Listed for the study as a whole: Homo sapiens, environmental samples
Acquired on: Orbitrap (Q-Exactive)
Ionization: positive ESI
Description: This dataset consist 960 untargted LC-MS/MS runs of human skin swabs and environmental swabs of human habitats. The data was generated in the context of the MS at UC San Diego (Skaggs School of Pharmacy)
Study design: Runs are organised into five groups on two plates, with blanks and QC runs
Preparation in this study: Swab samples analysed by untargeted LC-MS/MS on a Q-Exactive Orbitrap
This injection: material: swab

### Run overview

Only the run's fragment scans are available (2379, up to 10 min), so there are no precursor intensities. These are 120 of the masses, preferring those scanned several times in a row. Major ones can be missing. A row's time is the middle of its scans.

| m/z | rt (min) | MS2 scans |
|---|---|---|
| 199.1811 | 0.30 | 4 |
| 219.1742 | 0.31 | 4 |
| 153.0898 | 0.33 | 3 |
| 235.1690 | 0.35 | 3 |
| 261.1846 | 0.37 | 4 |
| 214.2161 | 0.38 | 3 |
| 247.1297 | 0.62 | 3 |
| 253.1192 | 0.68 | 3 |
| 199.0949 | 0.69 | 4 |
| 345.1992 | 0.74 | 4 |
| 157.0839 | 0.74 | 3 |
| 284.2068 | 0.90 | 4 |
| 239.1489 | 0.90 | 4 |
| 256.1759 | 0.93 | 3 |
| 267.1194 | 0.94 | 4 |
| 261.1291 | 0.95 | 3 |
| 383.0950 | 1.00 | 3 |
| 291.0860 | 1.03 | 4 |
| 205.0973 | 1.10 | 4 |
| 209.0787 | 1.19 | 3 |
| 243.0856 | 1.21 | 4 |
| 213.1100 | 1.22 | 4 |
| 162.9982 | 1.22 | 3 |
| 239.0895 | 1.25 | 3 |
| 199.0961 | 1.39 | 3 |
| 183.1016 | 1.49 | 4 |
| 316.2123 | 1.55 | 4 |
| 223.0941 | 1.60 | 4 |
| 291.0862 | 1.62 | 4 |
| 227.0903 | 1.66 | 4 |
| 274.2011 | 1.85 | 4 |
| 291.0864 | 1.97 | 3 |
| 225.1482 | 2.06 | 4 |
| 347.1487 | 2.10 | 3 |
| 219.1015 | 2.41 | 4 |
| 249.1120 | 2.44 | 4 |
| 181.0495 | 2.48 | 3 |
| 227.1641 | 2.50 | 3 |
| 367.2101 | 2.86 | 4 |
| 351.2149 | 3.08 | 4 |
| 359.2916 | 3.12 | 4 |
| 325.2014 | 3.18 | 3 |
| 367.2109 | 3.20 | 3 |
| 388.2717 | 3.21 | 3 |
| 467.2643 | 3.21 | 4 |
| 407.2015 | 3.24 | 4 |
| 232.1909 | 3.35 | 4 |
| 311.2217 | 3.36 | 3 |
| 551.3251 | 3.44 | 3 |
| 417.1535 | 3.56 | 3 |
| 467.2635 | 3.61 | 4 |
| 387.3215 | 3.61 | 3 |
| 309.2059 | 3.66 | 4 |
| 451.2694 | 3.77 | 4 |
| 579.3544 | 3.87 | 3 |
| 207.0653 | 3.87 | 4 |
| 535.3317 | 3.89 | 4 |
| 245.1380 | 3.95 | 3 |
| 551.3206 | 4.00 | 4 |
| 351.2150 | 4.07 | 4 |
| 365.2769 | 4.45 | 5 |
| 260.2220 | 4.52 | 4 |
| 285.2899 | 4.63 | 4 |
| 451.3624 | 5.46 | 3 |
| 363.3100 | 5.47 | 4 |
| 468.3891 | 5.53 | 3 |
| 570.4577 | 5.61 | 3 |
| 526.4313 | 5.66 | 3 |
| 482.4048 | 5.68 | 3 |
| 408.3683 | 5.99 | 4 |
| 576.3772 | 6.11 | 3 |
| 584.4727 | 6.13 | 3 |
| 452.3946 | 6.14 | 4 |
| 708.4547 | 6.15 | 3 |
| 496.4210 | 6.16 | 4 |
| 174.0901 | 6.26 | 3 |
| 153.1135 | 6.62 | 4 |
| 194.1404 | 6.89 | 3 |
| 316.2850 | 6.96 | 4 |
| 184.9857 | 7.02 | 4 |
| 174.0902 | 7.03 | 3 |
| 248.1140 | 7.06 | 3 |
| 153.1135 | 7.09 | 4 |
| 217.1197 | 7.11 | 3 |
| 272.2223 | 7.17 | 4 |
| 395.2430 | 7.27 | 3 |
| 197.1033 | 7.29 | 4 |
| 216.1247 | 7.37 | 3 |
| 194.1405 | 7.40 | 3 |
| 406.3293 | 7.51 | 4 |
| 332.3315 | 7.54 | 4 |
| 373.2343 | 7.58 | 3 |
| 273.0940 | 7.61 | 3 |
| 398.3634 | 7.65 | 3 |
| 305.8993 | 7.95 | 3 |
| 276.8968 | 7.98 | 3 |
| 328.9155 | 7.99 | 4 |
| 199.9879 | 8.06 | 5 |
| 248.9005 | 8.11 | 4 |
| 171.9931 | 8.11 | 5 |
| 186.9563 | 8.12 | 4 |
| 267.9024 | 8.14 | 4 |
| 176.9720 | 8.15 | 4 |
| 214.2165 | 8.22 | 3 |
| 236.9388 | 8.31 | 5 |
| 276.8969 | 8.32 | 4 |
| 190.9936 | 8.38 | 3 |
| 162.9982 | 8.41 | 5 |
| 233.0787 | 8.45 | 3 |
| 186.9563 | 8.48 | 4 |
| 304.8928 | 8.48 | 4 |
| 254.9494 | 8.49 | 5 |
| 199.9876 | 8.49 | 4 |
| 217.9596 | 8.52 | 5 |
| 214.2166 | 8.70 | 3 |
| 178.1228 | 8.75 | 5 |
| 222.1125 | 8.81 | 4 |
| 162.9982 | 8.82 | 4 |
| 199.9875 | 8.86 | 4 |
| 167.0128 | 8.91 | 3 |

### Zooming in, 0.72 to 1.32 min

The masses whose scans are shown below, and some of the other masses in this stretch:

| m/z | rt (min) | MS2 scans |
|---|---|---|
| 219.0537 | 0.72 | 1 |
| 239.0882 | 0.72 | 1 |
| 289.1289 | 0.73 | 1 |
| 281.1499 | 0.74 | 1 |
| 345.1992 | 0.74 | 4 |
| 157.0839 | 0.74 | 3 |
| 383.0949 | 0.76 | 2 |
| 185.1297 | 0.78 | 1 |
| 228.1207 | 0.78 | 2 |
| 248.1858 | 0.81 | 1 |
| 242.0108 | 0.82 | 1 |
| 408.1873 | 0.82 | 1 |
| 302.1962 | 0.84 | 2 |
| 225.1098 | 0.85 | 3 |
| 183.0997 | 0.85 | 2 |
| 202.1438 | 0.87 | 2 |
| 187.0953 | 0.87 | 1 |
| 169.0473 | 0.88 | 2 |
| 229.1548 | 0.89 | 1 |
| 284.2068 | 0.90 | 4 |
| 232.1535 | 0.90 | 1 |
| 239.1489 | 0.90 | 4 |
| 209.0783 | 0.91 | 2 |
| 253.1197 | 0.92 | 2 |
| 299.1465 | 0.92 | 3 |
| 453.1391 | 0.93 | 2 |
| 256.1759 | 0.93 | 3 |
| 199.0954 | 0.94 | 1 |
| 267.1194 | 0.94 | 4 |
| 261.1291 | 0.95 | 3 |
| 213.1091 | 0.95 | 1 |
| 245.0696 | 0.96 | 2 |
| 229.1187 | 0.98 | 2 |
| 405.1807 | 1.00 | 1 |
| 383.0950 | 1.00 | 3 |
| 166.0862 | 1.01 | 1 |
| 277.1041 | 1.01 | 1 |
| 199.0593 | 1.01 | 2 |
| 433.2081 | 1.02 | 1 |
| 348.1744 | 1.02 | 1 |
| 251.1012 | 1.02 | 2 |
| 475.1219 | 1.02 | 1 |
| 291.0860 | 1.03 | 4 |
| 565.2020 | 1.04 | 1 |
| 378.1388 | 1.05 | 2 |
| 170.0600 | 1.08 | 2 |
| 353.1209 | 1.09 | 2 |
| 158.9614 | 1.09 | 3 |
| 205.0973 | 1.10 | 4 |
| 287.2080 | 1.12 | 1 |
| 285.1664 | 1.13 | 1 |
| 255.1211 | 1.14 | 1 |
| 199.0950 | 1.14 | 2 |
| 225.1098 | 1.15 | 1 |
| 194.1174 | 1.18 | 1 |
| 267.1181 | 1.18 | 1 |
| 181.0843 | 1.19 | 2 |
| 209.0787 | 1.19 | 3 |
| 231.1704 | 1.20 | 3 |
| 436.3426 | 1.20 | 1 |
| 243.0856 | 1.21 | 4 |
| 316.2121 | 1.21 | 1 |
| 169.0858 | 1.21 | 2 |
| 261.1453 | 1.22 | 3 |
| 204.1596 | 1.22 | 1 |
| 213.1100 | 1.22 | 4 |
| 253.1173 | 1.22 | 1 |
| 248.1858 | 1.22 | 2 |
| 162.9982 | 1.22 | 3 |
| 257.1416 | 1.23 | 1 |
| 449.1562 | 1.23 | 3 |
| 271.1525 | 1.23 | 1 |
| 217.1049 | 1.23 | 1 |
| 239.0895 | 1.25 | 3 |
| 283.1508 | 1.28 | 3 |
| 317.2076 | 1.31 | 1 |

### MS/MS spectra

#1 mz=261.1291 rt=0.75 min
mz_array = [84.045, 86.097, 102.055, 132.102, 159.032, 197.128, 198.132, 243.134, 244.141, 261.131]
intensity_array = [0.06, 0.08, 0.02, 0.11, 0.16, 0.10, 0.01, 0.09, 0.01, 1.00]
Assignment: Likely inorganic or metal-containing ion. A better scan would help confirm this. Estimated probability 0.67.

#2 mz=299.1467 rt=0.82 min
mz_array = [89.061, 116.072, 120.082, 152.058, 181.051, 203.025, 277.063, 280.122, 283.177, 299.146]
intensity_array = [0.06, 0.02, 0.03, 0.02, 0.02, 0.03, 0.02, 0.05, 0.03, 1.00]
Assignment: No formula scored well. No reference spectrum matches.

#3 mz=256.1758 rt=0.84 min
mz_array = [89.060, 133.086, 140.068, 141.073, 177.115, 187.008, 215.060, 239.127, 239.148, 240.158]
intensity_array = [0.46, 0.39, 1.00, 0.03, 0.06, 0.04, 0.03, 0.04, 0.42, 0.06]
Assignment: Best ion formula, uncertain: C10H26NO6+. A better scan would help confirm this. Estimated probability 0.82.
Possible structures for C10H22O6 [M+NH4]+ (probability): pentaethylene glycol, OCCOCCOCCOCCOCCO 0.14 | not listed 0.86
Annotated peaks: 89.060: C4H9O2+ | 133.086: C6H13O3+ | 239.148: C10H23O6+ (NH3 lost)

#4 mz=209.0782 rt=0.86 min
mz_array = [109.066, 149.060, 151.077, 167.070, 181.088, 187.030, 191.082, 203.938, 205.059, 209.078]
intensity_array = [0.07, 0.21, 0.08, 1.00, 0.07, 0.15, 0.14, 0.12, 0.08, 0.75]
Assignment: Best ion formula, uncertain: C9H14NaO4+. A better scan would help confirm this. Estimated probability 0.72.
Annotated peaks: 149.060: C9H9O2+ | 167.070: C9H11O3+ | 209.078: C9H14NaO4+ precursor

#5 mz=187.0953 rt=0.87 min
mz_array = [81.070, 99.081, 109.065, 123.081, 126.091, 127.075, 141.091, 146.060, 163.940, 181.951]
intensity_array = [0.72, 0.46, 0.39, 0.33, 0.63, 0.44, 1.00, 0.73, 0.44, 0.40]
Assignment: Losses from the precursor: CH2O2 to 141.091, C2H4O2 to 127.075. Fragments with one fitting formula: 127.075 C7H11O2+, 126.091 C7H12NO+, 123.081 C8H11O+, 109.065 C7H9O+, 99.081 C6H11O+, 81.070 C6H9+. No formula scored well. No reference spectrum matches.

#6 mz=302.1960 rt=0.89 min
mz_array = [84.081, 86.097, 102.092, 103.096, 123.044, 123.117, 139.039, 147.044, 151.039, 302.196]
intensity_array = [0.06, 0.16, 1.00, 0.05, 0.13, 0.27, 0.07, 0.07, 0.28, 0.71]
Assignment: Likely CC1(C)CC(OC(=O)CCC(=O)O)CC(C)(C)N1CCO (C15H27NO5, [M+H]+). Estimated probability 0.70.
Possible structures for C15H27NO5 [M+H]+ (probability): CC1(C)CC(OC(=O)CCC(=O)O)CC(C)(C)N1CCO 0.70 | not listed 0.30
Annotated peaks: 84.081: C5H10N+ tetrahydropyridinium (piperidine type) | 86.097: C5H12N+ | 102.092: C5H12NO+ | 123.044: C7H7O2+ | 123.117: C9H15+ (C6H13NO5 lost) | 139.039: C7H7O3+ | 147.044: C9H7O2+ | 151.039: C8H7O3+ | 302.196: C15H28NO5+ precursor

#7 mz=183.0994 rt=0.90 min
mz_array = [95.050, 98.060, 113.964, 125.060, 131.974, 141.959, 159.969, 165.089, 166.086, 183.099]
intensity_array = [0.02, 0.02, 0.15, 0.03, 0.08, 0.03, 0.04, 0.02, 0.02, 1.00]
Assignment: Best ion formula, uncertain: C6H11N6O+. A better scan would help confirm this.

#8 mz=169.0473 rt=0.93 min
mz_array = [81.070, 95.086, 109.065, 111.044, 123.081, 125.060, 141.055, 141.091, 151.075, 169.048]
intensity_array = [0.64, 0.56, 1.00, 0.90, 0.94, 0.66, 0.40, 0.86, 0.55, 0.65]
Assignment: Best ion formula, uncertain: C6H10NaO4+. A better scan would help confirm this. Much of the strong signal is not assigned to this ion.

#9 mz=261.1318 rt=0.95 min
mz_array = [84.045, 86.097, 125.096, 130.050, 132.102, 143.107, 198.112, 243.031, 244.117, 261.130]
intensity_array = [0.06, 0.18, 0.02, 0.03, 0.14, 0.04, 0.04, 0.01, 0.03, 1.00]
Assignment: Likely inorganic or metal-containing ion. A better scan would help confirm this. Estimated probability 0.75.

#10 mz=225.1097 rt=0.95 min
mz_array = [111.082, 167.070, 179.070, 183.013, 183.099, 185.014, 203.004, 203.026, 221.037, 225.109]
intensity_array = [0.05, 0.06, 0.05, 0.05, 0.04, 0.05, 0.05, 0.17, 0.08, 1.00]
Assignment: Losses from the precursor: C2H2O to 183.099. No formula scored well. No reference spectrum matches.

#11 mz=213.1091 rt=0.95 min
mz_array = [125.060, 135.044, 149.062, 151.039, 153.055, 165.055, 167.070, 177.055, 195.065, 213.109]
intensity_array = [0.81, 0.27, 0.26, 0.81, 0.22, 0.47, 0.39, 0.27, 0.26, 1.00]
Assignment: Best ion formula, uncertain: C9H18NaO4+. The call may need more than this one scan. Much of the strong signal is not assigned to this ion.

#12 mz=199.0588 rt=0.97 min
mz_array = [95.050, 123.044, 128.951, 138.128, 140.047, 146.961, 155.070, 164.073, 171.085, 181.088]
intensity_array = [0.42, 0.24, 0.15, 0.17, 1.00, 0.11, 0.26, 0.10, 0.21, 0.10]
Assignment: [M+H]+ of C9H10O5; a weak lead is Syringic acid, COc1cc(C(=O)O)cc(OC)c1O or something close to it. Estimated probability 0.52. Class: Benzene and substituted derivatives.
Possible structures for C9H10O5 [M+H]+ (probability): Syringic acid, COc1cc(C(=O)O)cc(OC)c1O 0.33 | 3-Hydroxy-4,5-dimethoxybenzoic acid, COc1cc(C(=O)O)cc(O)c1OC 0.16 | not listed 0.51
Annotated peaks: 95.050: C6H7O+ (C3H4O4 lost) | 123.044: C7H7O2+ (C2H4O3 lost) | 140.047: C7H8O3+• | 155.070: C8H11O3+ (CO2 lost)

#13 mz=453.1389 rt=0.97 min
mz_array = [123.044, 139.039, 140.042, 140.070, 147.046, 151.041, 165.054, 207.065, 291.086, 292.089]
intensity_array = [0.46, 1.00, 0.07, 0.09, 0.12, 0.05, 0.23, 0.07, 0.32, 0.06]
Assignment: [M+H]+ of C21H24O11; a weak lead is Catechin 7-O-glucopyranoside, OCC1OC(Oc2cc(O)c3c(c2)OC(c2ccc(O)c(O)c2)C(O)C3)C(O)C(O)C1O or something close to it. Estimated probability 0.50. Class: Flavonoids.
Annotated peaks: 123.044: C7H7O2+ | 139.039: C7H7O3+ | 165.054: C9H9O3+ | 207.065: C11H11O4+ | 291.086: C15H15O6+ (C6H10O5 lost)

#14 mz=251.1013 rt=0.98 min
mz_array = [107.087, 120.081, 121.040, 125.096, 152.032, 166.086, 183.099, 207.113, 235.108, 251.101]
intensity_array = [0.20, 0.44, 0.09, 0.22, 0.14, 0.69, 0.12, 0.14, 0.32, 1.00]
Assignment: Best ion formula, uncertain: C10H16N2NaO4+. A better scan would help confirm this. Estimated probability 0.59.
Possible structures for C10H16N2O4 [M+Na]+ (probability): 3-(3,6-dioxo-5-propan-2-ylpiperazin-2-yl)propanoic acid, CC(C)C1NC(=O)C(CCC(=O)O)NC1=O 0.20 | not listed 0.80
Annotated peaks: 120.081: C8H10N+ (C2H6NNaO4 lost) | 121.040: C6H5N2O+ | 125.096: C8H13O+ (C2H3N2NaO3 lost) | 152.032: C5H7NNaO3+ (C5H9NO lost) | 166.086: C9H12NO2+ (CH4NNaO2 lost) | 183.099: C8H16NaO3+ (C2N2O lost) | 251.101: C10H16N2NaO4+ precursor

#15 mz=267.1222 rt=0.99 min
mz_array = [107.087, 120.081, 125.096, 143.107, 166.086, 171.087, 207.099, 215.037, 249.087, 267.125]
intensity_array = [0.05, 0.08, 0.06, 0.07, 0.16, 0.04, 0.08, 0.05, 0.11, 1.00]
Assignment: Fragments with one fitting formula: 143.107 C8H15O2+, 120.081 C8H10N+. No formula scored well. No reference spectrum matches.

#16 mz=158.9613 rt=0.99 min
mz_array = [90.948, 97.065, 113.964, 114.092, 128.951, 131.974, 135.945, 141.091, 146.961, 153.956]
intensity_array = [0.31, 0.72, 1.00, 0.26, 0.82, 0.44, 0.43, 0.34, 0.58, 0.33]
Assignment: Likely salt cluster ion. Estimated probability 0.80.

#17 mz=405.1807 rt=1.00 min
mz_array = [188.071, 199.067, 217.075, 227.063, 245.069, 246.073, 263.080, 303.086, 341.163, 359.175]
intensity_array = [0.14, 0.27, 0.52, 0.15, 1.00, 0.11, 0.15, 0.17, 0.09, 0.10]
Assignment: Tentative formulas, best first: C21H26FN2O5+, score 0.09. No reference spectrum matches.

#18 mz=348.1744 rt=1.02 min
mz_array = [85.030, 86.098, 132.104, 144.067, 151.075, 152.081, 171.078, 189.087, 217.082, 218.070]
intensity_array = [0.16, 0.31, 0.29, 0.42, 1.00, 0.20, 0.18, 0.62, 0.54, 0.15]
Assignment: Best ion formula, uncertain: C14H26N3O7+. A better scan would help confirm this. Estimated probability 0.68.
Annotated peaks: 144.067: C9H8N2+• | 151.075: C9H11O2+ (C5H15N3O5 lost) | 171.078: C10H9N3+• | 189.087: C7H13N2O4+ (C7H13NO3 lost) | 217.082: C8H13N2O5+ (C6H13NO2 lost)

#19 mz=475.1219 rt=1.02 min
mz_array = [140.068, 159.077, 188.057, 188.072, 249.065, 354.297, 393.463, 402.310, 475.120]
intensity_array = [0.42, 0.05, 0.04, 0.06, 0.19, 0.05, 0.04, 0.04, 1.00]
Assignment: Best ion formula, uncertain: C21H24NaO11+. Another ion of the same compound would help confirm this.

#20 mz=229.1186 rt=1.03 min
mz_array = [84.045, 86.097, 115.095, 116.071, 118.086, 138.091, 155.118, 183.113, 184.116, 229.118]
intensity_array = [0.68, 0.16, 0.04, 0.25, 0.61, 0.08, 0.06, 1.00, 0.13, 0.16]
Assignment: Level 2: Pyroglutamylvaline | C10H16N2O4 | [M+H]+ | CC(C)C(NC(=O)C1CCC(=O)N1)C(=O)O. (Organic acids and derivatives / Carboxylic acids and derivatives).
Annotated peaks: 84.045: C4H6NO+ (C6H11NO3 lost) | 86.097: C5H12N+ (C5H5NO4 lost) | 116.071: C5H10NO2+ (C5H7NO2 lost) | 118.086: C5H12NO2+ (C5H5NO2 lost) | 138.091: C8H12NO+ (C2H5NO3 lost) | 155.118: C8H15N2O+ (C2H2O3 lost) | 183.113: C9H15N2O2+ (CH2O2 lost) | 229.118: C10H17N2O4+ precursor

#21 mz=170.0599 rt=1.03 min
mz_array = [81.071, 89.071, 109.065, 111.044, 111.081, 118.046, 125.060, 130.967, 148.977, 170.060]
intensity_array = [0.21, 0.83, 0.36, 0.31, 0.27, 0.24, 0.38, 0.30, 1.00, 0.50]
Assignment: Composition C11H8NO+; not identified further. Another ion of the same compound would help confirm this. Much of the strong signal is not assigned to this ion.

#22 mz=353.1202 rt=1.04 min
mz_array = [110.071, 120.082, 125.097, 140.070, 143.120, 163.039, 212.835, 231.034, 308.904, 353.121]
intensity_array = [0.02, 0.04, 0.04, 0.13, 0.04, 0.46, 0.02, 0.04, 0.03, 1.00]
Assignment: Best ion formula, uncertain: C15H22NaO8+. A better scan would help confirm this. Estimated probability 0.77.
Annotated peaks: 163.039: C9H7O3+ | 353.121: C15H22NaO8+ precursor

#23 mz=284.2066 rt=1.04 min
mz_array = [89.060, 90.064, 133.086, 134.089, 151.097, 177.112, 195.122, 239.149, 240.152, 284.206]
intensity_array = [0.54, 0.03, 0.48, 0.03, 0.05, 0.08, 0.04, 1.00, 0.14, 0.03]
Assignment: [M+NH4]+ of C12H26O6; best candidate, uncertain: 3,6,9,12,15-Pentaoxaheptadecan-1-ol, CCOCCOCCOCCOCCOCCO. Estimated probability 0.55. Class: Organooxygen compounds.
Possible structures for C12H26O6 [M+NH4]+ (probability): 3,6,9,12,15-Pentaoxaheptadecan-1-ol, CCOCCOCCOCCOCCOCCO 0.55 | not listed 0.45
Annotated peaks: 89.060: C4H9O2+ | 133.086: C6H13O3+ | 151.097: C6H15O4+ (C6H15NO2 lost) | 239.149: C10H23O6+ (C2H7N lost) | 284.206: C12H30NO6+ precursor

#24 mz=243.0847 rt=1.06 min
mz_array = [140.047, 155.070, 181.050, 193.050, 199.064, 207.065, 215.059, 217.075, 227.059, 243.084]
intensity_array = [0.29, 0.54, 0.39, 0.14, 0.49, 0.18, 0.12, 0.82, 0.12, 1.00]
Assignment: Best ion formula, uncertain: C9H16NaO6+. Another ion of the same compound would help confirm this.

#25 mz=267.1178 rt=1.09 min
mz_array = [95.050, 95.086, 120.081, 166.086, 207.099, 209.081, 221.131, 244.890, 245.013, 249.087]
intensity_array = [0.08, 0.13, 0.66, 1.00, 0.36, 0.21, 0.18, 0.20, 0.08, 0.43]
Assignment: Fragments with one fitting formula: 120.081 C8H10N+, 95.086 C7H11+. No formula scored well. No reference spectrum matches.

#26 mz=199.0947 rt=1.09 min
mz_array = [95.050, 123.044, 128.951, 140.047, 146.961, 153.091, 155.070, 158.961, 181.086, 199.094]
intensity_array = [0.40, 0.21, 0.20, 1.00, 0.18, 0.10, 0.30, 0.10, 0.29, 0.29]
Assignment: Composition C8H16NaO4+; not identified further. Another ion of the same compound would help confirm this.

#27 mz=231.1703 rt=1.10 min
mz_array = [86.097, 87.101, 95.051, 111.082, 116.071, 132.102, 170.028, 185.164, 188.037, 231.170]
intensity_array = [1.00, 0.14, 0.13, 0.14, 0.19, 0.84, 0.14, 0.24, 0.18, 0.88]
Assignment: Ion C11H23N2O3+, likely [M+H]+ of C11H22N2O3; structure open. Estimated probability 0.77. Class: Carboxylic acids and derivatives. A better scan would help confirm this.
Annotated peaks: 86.097: C5H12N+ (C6H11NO3 lost) | 116.071: C5H10NO2+ (C6H13NO lost) | 132.102: C6H14NO2+ (C5H9NO lost) | 185.164: C10H21N2O+ (CH2O2 lost) | 231.170: C11H23N2O3+ precursor

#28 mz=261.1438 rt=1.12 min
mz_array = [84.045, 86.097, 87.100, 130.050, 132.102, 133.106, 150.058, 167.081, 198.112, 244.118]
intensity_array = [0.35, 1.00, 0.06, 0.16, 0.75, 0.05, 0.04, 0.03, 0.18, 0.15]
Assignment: gamma-Glutamylleucine, C11H20N2O5, [M+H]+, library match (level 2). SMILES CC(C)CC(N=C(O)CCC(N)C(=O)O)C(=O)O Isomers are not excluded. (Organic acids and derivatives > Carboxylic acids and derivatives).
Annotated peaks: 84.045: C4H6NO+ (C7H15NO4 lost) | 86.097: C5H12N+ (C6H9NO5 lost) | 130.050: C5H8NO3+ (C6H13NO2 lost) | 132.102: C6H14NO2+ (C5H7NO3 lost) | 198.112: C10H16NO3+ (CH5NO2 lost) | 244.118: C11H18NO5+ (NH3 lost)

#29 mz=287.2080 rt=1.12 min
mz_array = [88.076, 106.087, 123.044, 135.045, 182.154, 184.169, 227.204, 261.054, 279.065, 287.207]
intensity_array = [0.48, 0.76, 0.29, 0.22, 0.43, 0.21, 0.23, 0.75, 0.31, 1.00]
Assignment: Fragments with one fitting formula: 106.087 C4H12NO2+, 88.076 C4H10NO+. No formula scored well. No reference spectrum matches.

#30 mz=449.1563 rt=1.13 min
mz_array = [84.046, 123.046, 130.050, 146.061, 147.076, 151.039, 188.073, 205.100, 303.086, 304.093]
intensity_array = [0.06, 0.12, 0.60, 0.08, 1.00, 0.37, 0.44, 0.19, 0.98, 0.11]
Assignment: Ion C21H25N2O9+, likely [M+H]+ of C21H24N2O9; structure open. Estimated probability 0.86.
Possible structures for C21H24N2O9 [M+H]+ (probability): NC(=O)CCC(NCc1c(O)cc(O)c2c1OC(c1ccc(O)c(O)c1)C(O)C2)C(=O)O (in silico) 0.15 | not listed 0.85
Annotated peaks: 130.050: C5H8NO3+ | 146.061: C9H8NO+ | 147.076: C5H11N2O3+ | 151.039: C8H7O3+ | 205.100: C16H13+ | 303.086: C16H15O6+ (C5H10N2O3 lost) | 304.093: C16H16O6+•

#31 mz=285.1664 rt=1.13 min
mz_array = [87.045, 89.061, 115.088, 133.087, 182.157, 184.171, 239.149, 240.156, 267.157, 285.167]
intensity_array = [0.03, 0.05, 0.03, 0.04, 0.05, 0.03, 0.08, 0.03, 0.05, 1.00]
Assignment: Losses from the precursor: H2O to 267.157. No formula scored well. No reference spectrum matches.

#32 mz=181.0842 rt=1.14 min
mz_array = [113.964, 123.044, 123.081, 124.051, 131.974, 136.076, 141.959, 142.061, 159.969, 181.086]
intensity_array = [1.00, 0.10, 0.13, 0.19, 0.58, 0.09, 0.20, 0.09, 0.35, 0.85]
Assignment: Fragments with one fitting formula: 142.061 C5H8N3O2+, 124.051 C5H6N3O+, 123.081 C8H11O+, 123.044 C7H7O2+. No formula scored well. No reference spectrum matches.

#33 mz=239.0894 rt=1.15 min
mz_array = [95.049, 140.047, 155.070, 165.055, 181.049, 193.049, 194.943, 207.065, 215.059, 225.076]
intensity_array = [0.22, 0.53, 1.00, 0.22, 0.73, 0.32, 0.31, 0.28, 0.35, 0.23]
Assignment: Best ion formula, uncertain: C10H16NaO5+. Another ion of the same compound would help confirm this.

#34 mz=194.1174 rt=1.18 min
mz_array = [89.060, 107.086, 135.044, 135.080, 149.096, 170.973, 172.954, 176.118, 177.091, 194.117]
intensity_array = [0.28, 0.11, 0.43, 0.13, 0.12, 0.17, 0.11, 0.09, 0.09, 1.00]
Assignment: Composition C11H16NO2+; not identified further.

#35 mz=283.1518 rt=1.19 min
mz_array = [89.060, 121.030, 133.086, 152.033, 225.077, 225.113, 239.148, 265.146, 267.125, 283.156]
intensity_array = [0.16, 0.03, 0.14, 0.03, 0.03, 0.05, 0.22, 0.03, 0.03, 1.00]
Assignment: Fragments with one fitting formula: 133.086 C6H13O3+, 89.060 C4H9O2+. No formula scored well. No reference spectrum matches.

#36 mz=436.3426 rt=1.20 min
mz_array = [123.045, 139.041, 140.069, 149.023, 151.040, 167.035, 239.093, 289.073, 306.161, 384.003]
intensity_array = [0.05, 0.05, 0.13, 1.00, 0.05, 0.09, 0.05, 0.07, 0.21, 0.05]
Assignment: Best ion formula, uncertain: C26H46NO4+. A better scan would help confirm this. Estimated probability 0.88.
Possible structures for C26H42O4 [M+NH4]+ (probability): Dinonyl phthalate, CCCCCCCCCOC(=O)c1ccccc1C(=O)OCCCCCCCCC 0.16 | 2-octadecoxycarbonylbenzoic acid, CCCCCCCCCCCCCCCCCCOC(=O)c1ccccc1C(=O)O 0.06 | 2-(16-methylheptadecan-7-yloxycarbonyl)benzoic acid, CCCCCCC(CCCCCCCCC(C)C)OC(=O)c1ccccc1C(=O)O 0.04 | Octyl decyl phthalate, CCCCCCCCCCOC(=O)c1ccccc1C(=O)OCCCCCCCC 0.04 | 2-(11-methylheptadecoxycarbonyl)benzoic acid, CCCCCCC(C)CCCCCCCCCCOC(=O)c1ccccc1C(=O)O 0.03 | not listed 0.67
Annotated peaks: 149.023: C8H5O3+

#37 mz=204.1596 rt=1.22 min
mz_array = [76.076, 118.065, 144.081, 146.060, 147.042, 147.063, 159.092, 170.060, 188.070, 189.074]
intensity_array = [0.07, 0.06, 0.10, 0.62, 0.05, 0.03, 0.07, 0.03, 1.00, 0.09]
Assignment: Best ion formula, uncertain: C10H22NO3+. A better scan would help confirm this. Much of the strong signal is not assigned to this ion.

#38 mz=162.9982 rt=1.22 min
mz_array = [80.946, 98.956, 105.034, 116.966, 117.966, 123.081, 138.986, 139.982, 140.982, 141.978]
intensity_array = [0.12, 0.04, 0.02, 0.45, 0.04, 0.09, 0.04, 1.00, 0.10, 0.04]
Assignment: Likely inorganic or metal-containing ion. Estimated probability 0.80.

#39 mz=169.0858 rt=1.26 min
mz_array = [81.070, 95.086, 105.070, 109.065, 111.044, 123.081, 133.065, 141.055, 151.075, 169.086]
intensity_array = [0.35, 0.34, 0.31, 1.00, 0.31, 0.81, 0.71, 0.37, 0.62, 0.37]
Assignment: Composition C9H13O3+; not identified further. Estimated probability 1.00.
Annotated peaks: 81.070: C6H9+ (C3H4O3 lost) | 95.086: C7H11+ (C2H2O3 lost) | 105.070: C8H9+ (CH2O2 + H2O lost) | 109.065: C7H9O+ (C2H4O2 lost) | 111.044: C6H7O2+ (C3H6O lost) | 123.081: C8H11O+ (CH2O2 lost) | 133.065: C9H9O+ (2 H2O lost) | 141.055: C7H9O3+ (C2H4 lost) | 151.075: C9H11O2+ (H2O lost) | 169.086: C9H13O3+ precursor

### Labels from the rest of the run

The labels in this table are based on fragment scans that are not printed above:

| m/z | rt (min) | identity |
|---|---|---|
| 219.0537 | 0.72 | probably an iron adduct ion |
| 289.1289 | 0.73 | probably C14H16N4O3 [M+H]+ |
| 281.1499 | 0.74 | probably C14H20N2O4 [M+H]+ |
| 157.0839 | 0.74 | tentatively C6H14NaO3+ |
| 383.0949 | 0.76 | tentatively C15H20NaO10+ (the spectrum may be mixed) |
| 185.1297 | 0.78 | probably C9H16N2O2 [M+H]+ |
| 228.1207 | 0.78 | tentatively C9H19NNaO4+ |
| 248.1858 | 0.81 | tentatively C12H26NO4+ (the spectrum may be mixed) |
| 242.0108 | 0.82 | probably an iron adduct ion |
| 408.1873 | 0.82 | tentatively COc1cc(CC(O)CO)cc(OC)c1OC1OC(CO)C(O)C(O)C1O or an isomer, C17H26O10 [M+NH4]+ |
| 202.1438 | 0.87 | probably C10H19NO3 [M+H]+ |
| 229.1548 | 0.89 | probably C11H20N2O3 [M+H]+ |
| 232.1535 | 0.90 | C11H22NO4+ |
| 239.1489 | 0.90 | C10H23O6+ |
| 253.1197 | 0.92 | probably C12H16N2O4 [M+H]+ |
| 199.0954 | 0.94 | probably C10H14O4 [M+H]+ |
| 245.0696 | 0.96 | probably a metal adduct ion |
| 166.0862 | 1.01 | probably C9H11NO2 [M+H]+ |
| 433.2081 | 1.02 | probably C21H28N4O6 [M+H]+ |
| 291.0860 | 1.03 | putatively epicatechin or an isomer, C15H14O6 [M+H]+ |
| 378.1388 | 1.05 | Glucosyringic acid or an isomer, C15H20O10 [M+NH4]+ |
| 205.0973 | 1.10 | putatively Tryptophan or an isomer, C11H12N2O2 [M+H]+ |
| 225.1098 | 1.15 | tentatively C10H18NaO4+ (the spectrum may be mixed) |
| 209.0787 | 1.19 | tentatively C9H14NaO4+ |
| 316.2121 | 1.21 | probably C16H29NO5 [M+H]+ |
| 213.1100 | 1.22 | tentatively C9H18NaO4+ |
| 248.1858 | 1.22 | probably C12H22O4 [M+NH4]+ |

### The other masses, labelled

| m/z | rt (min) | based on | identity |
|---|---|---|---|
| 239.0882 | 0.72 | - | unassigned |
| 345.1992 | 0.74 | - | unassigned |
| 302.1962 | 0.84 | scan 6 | likely CC1(C)CC(OC(=O)CCC(=O)O)CC(C)(C)N1CCO, C15H27NO5 [M+H]+, usually a lab contaminant |
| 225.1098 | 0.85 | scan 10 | unassigned |
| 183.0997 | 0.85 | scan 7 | tentatively C6H11N6O+ |
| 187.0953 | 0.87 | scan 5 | unassigned |
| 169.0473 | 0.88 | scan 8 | tentatively C6H10NaO4+ (the spectrum may be mixed) |
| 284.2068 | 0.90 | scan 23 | tentatively 3,6,9,12,15-Pentaoxaheptadecan-1-ol, C12H26O6 [M+NH4]+, usually a lab contaminant |
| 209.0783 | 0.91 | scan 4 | tentatively C9H14NaO4+ |
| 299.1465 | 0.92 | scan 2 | unassigned |
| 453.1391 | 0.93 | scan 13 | tentatively Catechin 7-O-glucopyranoside or an isomer, C21H24O11 [M+H]+ |
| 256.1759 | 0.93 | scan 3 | tentatively C10H26NO6+ |
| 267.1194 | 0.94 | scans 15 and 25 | unassigned |
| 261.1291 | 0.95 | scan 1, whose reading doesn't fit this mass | unassigned |
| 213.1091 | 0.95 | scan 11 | tentatively C9H18NaO4+ (the spectrum may be mixed) |
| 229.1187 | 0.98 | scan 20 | putatively Pyroglutamylvaline, C10H16N2O4 [M+H]+ |
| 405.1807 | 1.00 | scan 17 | unassigned |
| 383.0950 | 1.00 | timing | probably [M+Na]+ of the molecule that gives 378.1388 (Glucosyringic acid or an isomer) |
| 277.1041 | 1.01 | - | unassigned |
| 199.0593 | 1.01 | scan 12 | tentatively Syringic acid or an isomer, C9H10O5 [M+H]+ |
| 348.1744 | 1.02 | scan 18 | tentatively C14H26N3O7+ |
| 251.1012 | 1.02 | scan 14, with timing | probably [M+Na]+ of the molecule that gives 229.1187 (putatively Pyroglutamylvaline) |
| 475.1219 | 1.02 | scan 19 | tentatively C21H24NaO11+ |
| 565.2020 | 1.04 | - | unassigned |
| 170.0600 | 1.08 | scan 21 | probably C11H8NO+ (the spectrum may be mixed) |
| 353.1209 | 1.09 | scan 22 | tentatively C15H22NaO8+ |
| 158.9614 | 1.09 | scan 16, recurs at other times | probably a salt cluster ion (perhaps background, or a peak's tail) |
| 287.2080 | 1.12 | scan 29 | unassigned |
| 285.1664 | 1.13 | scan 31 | unassigned |
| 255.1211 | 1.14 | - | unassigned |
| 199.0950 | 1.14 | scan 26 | probably C8H16NaO4+ |
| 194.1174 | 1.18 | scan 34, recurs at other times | probably C11H16NO2+ (perhaps background, or a peak's tail) |
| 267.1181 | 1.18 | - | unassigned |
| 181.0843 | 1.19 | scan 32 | unassigned |
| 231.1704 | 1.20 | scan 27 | probably C11H22N2O3 [M+H]+ |
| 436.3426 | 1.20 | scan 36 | tentatively C26H46NO4+ |
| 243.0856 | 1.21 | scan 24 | tentatively C9H16NaO6+ |
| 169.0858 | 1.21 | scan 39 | C9H13O3+ |
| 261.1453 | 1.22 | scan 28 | putatively gamma-Glutamylleucine or an isomer, C11H20N2O5 [M+H]+ |
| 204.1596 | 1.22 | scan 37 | tentatively C10H22NO3+ (the spectrum may be mixed) |
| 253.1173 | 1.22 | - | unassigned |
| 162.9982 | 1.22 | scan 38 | probably an inorganic or metal-containing ion |
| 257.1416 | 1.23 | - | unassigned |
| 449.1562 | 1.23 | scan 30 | probably C21H24N2O9 [M+H]+ |
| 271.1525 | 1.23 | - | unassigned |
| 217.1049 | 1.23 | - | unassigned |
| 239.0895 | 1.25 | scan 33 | tentatively C10H16NaO5+ |
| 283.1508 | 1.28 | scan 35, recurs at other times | unassigned (perhaps background, or a peak's tail) |
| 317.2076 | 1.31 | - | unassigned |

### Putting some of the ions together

- At 0.98 min, 2 masses probably come from one molecule, putatively Pyroglutamylvaline (C10H16N2O4): 229.1187 [M+H]+ and 251.1012 [M+Na]+.
- At 1.05 min, 2 masses probably come from one molecule, Glucosyringic acid or an isomer (C15H20O10): 378.1388 [M+NH4]+ and 383.0950 [M+Na]+.